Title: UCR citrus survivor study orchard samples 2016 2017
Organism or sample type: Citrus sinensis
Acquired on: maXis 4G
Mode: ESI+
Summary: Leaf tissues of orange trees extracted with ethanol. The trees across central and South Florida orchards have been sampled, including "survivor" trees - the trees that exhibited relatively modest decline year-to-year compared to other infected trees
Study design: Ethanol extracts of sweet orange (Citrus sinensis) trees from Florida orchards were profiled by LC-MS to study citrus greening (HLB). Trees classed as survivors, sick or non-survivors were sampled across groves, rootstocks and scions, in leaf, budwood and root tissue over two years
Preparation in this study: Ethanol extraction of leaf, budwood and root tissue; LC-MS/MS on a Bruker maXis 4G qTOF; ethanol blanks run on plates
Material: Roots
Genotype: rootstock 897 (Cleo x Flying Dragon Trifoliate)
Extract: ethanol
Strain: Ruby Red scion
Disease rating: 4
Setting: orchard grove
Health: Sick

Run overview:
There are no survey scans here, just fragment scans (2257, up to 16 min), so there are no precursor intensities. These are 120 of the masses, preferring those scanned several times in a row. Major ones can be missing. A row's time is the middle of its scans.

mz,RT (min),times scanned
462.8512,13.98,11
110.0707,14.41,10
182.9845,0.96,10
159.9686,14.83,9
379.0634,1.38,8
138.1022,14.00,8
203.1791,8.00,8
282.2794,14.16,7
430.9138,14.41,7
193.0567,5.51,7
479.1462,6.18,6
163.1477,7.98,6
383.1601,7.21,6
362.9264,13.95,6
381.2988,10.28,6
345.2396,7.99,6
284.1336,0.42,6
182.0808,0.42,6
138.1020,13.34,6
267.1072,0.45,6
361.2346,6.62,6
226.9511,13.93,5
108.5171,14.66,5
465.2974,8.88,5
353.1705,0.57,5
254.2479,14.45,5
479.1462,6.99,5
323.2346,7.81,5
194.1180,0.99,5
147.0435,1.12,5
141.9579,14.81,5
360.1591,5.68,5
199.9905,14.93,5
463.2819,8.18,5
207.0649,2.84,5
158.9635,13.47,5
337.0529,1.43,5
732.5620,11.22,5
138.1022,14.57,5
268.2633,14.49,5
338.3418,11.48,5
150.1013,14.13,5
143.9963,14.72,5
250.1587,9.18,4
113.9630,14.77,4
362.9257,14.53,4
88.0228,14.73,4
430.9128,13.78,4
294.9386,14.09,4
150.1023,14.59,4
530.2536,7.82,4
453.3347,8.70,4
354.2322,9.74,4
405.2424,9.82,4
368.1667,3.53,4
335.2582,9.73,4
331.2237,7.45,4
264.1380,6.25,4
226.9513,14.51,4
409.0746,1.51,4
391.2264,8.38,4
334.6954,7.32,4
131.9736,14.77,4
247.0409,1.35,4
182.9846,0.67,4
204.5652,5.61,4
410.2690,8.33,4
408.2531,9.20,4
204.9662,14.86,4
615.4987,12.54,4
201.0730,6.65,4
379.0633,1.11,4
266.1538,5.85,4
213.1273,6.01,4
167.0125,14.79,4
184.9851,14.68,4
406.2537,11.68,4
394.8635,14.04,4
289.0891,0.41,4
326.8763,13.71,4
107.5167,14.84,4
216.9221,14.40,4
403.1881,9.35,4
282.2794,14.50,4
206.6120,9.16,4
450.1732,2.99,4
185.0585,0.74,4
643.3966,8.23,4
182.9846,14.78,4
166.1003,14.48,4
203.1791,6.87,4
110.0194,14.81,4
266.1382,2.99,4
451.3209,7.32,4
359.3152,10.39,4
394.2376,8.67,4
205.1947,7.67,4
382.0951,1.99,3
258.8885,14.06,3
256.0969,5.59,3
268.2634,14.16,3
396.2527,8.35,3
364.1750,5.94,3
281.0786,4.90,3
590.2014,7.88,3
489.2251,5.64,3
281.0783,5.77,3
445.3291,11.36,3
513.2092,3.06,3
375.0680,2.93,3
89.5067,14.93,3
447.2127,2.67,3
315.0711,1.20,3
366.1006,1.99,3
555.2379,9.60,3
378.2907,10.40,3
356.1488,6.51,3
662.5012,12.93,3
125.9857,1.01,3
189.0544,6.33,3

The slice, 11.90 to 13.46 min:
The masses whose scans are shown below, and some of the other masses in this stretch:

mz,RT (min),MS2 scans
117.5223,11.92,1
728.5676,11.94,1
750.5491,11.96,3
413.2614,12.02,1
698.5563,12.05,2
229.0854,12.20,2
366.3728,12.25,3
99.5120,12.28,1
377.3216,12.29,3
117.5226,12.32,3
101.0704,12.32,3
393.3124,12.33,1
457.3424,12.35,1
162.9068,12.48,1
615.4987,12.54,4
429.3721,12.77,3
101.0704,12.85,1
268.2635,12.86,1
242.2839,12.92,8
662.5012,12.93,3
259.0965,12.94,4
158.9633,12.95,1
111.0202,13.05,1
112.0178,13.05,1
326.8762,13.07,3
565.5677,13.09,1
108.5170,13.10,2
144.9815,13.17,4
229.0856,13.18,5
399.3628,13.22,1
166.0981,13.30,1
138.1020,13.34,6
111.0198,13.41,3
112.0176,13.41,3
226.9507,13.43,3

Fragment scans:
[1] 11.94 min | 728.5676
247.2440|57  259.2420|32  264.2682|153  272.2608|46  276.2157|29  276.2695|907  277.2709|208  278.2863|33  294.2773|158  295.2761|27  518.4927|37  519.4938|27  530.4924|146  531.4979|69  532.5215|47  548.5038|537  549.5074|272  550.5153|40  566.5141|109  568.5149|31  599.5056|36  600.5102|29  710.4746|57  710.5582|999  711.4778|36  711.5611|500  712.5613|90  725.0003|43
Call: [M+H]+ of HexCer 35:2;O3, C41H77NO9. Estimated probability 0.96.
Assigned peaks:
264.2682 C18H34N+
276.2695 C19H34N+
294.2773 C19H36NO+
530.4924 C35H64NO2+ (loss of C6H14O7)
548.5038 C35H66NO3+ (loss of C6H12O6)
550.5153 C35H68NO3+ (loss of C6H10O6)
566.5141 C35H68NO4+ (loss of C6H10O5)
710.5582 C41H76NO8+ (loss of H2O)

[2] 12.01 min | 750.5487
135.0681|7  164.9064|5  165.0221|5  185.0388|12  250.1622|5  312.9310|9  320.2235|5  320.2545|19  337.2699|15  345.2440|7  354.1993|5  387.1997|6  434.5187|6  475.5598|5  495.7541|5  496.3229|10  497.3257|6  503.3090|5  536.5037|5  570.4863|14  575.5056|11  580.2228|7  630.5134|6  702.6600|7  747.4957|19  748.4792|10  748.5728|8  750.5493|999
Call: Elutes with scan 1, and the two masses fit one molecule, C41H77NO9, as [M+H]+ there and [M+Na]+ here. The ion is then C41H77NNaO9+.
Assigned peaks:
250.1622 C11H24NO5+
320.2235 C19H30NO3+
570.4863 C35H65NNaO3+ (loss of C6H12O6)
750.5493 precursor

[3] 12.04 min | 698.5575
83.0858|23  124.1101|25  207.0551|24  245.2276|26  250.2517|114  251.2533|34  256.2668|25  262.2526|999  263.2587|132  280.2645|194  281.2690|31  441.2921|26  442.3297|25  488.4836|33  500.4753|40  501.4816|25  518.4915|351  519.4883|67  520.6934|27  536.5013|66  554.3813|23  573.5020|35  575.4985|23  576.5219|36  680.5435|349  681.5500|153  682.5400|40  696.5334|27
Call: Ion C40H76NO8+, likely [M+H]+ of C40H75NO8; structure open. Estimated probability 0.96. Class: Sphingolipids.
Assigned peaks:
250.2517 C17H32N+
262.2526 C18H32N+
280.2645 C18H34NO+
518.4915 C34H64NO2+ (loss of C6H12O6)
519.4883 C38H63+
536.5013 C34H66NO3+ (loss of C6H10O5)
680.5435 C40H74NO7+ (loss of H2O)

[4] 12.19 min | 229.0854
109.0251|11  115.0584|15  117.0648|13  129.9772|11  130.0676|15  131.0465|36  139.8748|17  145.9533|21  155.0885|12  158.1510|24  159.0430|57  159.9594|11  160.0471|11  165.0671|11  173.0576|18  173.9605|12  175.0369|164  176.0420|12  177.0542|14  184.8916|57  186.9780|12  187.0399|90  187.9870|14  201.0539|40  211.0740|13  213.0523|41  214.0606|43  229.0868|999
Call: The ion is C14H13O3+. Estimated probability 1.00.
Assigned peaks:
159.0430 C10H7O2+ (loss of C4H6O)
173.0576 C11H9O2+ (loss of C3H4O)
175.0369 C10H7O3+ (loss of C4H6)
177.0542 C10H9O3+ (loss of C4H4)
187.0399 C11H7O3+ (loss of C3H6)
201.0539 C12H9O3+ (loss of C2H4)
211.0740 C14H11O2+ (loss of H2O)
213.0523 C13H9O3+ (loss of CH4)
229.0868 precursor

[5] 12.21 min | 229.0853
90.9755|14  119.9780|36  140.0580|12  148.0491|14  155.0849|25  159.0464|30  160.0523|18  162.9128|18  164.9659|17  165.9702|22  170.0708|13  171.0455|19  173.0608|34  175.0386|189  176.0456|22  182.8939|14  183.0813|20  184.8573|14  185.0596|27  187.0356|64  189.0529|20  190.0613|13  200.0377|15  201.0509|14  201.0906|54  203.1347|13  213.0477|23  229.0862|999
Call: The ion is C14H13O3+. Estimated probability 0.98. Class: Coumarins and derivatives.
Assigned peaks:
155.0849 C12H11+ (loss of C2H2O3)
175.0386 C10H7O3+ (loss of C4H6)
183.0813 C13H11O+ (loss of CH2O2)
185.0596 C12H9O2+ (loss of C2H4O)
189.0529 C11H9O3+ (loss of C3H4)
201.0906 C13H13O2+ (loss of CO)
229.0862 precursor
Structure candidates for C14H12O3 [M+H]+, most likely first:
angenomalin, C=C(C)C1Cc2c(ccc3ccc(=O)oc23)O1: 0.09
2-prop-1-en-2-yl-2,3-dihydrofuro[2,3-g]chromen-6-one, C=C(C)C1Cc2cc3oc(=O)ccc3cc2O1: 0.03
other: 0.88

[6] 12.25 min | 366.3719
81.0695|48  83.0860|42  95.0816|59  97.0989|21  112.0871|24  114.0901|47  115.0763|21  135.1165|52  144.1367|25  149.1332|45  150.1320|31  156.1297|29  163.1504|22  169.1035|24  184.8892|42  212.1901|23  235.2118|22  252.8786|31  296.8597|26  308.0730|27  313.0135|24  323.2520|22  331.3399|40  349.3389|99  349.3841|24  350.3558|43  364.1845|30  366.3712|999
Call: The ion is C24H48NO+. A better scan would help confirm this.

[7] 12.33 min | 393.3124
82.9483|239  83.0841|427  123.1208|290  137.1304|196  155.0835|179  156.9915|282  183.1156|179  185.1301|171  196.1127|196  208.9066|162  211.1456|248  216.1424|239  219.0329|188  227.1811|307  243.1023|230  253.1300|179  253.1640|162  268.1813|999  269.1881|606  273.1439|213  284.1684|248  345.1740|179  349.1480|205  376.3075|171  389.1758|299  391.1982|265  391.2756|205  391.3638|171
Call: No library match. Formula candidates: C28H41O+ 0.14. Fragments with one fitting formula: 83.0841 C6H11+.

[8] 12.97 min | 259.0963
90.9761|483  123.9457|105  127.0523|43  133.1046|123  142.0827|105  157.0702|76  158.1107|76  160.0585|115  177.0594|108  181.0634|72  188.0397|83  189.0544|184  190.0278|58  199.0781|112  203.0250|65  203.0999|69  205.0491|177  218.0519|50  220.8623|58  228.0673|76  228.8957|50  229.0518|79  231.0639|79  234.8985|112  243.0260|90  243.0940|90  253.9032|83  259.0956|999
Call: Best ion formula, uncertain: C15H15O4+.

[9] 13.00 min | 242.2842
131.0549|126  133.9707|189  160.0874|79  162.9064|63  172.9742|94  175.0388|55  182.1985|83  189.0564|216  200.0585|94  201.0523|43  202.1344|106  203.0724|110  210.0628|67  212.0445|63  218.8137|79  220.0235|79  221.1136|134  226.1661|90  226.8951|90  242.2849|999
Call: Best ion formula, uncertain: C16H36N+.

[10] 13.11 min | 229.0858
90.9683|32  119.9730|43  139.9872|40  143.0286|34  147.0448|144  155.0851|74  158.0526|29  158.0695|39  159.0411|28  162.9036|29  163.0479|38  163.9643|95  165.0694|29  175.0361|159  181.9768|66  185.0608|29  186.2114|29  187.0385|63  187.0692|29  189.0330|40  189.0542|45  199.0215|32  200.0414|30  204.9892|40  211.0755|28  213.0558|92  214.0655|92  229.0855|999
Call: The ion is C14H13O3+.

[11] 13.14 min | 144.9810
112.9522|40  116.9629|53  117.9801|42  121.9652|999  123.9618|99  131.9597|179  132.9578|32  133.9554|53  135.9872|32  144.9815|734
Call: Likely inorganic or metal-containing ion. Estimated probability 0.80.

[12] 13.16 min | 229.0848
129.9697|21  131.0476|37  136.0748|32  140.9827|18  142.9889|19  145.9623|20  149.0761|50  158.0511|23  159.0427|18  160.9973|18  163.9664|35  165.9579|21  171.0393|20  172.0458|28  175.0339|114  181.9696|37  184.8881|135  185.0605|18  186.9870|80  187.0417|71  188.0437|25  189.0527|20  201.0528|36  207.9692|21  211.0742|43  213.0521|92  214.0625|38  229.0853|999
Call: Best ion formula, uncertain: C14H13O3+. A better scan would help confirm this.

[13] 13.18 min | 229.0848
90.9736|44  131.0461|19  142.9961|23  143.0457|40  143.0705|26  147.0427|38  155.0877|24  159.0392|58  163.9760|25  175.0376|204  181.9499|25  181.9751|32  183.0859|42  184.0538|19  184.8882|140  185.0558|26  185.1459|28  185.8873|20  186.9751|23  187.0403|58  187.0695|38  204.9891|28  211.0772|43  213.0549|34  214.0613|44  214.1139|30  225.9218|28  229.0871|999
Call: Ion C14H13O3+, likely [M+H]+ of C14H12O3; structure open.

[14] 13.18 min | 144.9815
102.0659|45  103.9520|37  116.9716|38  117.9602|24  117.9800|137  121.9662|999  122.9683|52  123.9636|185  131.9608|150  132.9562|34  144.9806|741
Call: Likely inorganic or metal-containing ion. Estimated probability 0.80.

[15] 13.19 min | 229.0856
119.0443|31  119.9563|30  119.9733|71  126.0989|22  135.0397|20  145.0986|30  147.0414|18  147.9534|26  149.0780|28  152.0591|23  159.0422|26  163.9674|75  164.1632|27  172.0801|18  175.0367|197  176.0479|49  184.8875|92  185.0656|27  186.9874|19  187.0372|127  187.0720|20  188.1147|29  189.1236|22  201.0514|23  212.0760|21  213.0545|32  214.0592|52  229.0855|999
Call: Best ion formula, uncertain: C14H13O3+.

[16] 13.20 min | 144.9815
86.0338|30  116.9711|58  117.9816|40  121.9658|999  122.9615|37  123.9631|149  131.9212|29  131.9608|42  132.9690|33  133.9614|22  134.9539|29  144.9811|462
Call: Likely inorganic or metal-containing ion. Estimated probability 0.80.

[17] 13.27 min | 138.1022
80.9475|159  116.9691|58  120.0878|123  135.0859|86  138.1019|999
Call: Ion C7H12N3+, likely [M+H]+ of C7H11N3; structure open.

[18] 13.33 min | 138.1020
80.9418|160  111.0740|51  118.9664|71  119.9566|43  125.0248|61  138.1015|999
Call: Best ion formula, uncertain: C7H12N3+.

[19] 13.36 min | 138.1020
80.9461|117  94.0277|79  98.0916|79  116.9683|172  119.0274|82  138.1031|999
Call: Best ion formula, uncertain: C7H12N3+.

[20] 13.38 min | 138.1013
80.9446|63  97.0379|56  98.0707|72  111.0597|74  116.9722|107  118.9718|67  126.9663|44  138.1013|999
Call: Best ion formula, uncertain: C7H12N3+. A better scan would help confirm this.

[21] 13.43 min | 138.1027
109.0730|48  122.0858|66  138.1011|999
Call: The ion is C7H12N3+. A better scan would help confirm this.

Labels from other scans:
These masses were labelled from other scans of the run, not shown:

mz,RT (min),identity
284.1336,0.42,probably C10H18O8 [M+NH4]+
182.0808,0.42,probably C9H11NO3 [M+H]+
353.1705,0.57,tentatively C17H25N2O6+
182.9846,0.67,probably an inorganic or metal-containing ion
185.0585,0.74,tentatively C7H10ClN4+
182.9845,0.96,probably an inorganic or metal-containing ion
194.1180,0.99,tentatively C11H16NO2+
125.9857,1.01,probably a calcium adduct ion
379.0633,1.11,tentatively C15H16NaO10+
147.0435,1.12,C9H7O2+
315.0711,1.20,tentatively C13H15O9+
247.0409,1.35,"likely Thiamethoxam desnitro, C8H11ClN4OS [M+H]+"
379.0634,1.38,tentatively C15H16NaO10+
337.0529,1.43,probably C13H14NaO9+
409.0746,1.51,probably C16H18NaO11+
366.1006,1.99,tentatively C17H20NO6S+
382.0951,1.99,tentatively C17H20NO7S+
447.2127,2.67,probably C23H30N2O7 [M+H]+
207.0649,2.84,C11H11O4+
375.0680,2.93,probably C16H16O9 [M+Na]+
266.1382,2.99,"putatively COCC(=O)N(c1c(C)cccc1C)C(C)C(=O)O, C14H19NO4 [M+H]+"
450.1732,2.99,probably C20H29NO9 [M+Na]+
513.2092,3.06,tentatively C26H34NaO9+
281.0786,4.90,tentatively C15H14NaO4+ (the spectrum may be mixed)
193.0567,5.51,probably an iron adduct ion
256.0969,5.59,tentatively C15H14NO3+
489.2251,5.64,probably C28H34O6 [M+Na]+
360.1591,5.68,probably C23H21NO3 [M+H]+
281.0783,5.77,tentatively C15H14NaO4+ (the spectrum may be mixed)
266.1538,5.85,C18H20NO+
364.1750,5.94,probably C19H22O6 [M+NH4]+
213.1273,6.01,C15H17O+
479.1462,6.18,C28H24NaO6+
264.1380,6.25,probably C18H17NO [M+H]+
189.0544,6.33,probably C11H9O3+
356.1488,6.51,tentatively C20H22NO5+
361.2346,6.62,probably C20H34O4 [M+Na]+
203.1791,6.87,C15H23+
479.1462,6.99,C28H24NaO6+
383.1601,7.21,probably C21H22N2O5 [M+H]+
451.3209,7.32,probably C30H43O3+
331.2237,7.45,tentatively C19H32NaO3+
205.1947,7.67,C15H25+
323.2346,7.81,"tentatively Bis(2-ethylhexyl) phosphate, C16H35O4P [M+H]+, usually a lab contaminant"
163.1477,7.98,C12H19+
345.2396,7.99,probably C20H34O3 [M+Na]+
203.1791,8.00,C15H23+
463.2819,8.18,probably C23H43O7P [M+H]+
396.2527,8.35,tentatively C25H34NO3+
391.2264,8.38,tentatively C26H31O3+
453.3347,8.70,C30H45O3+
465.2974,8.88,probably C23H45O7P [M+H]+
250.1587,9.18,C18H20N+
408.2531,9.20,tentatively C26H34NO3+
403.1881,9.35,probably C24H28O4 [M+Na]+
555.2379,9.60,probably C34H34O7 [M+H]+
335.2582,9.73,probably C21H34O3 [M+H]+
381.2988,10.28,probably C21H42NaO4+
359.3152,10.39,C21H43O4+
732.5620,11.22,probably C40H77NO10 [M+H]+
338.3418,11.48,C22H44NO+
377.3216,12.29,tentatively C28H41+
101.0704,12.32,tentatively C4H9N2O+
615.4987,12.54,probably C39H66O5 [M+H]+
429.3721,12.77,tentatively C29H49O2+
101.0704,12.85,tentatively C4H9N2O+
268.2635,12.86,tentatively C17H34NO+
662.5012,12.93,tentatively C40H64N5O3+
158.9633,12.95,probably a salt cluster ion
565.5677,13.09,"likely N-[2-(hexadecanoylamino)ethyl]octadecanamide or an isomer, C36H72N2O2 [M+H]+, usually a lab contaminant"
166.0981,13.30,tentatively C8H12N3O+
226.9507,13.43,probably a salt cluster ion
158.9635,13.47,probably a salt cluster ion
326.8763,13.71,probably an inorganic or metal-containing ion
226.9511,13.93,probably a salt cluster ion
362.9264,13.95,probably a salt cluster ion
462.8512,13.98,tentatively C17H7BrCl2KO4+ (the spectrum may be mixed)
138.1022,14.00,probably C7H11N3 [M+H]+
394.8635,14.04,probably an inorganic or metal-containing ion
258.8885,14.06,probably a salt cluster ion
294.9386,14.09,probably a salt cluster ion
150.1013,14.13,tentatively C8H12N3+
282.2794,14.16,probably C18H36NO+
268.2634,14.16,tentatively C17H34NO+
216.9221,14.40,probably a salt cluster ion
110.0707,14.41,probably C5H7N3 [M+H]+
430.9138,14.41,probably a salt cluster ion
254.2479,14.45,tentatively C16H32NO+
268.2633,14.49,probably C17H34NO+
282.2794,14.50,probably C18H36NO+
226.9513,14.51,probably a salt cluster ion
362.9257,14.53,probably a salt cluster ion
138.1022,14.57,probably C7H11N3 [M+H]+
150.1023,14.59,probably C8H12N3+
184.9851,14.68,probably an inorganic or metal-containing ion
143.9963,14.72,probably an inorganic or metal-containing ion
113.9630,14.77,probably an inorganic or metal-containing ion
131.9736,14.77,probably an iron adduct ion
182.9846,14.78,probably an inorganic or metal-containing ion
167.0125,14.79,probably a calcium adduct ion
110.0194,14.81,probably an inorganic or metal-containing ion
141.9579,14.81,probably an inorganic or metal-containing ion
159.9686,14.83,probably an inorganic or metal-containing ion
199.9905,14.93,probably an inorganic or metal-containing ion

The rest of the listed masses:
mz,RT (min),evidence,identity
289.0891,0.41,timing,probably [M+Na]+ of the molecule that gives 284.1336 (C10H18O8)
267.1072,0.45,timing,probably [M+H]+ of the molecule that gives 284.1336 (C10H18O8)
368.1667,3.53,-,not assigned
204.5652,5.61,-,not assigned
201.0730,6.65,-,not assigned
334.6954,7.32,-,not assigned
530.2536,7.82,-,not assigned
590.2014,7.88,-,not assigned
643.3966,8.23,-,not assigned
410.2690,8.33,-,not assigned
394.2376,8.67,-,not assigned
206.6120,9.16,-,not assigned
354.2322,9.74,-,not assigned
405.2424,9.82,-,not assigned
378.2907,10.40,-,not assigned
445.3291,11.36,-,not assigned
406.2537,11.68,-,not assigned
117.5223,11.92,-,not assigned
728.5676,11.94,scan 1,"HexCer 35:2;O3, C41H77NO9 [M+H]+"
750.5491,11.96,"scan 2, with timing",probably [M+Na]+ of the molecule that gives 728.5676 (HexCer 35:2;O3)
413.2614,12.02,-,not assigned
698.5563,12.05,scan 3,probably C40H75NO8 [M+H]+
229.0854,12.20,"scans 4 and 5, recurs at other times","C14H13O3+ (perhaps background, or a peak's tail)"
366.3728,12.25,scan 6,probably C24H48NO+
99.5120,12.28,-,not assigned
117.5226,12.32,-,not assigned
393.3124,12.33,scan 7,not assigned
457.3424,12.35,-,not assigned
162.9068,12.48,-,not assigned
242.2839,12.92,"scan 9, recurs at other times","tentatively C16H36N+ (perhaps background, or a peak's tail)"
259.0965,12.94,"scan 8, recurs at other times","tentatively C15H15O4+ (perhaps background, or a peak's tail)"
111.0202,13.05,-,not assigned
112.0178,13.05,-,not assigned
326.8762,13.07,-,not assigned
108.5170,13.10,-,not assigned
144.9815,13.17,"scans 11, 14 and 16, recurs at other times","probably an inorganic or metal-containing ion (perhaps background, or a peak's tail)"
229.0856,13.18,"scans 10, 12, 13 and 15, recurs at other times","probably C14H12O3 [M+H]+ (perhaps background, or a peak's tail)"
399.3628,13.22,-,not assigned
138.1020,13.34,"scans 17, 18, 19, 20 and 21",probably C7H11N3 [M+H]+
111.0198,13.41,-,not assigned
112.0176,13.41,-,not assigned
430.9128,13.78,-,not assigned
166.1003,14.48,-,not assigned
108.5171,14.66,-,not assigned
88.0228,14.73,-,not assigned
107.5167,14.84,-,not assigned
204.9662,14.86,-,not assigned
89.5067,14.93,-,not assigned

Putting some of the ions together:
- At 0.42 min, 3 masses probably come from one molecule, C10H18O8: 284.1336 [M+NH4]+, 267.1072 [M+H]+ and 289.0891 [M+Na]+.
- At 11.94 min, 2 masses probably come from one molecule, HexCer 35:2;O3 (C41H77NO9): 728.5676 [M+H]+ and 750.5491 [M+Na]+.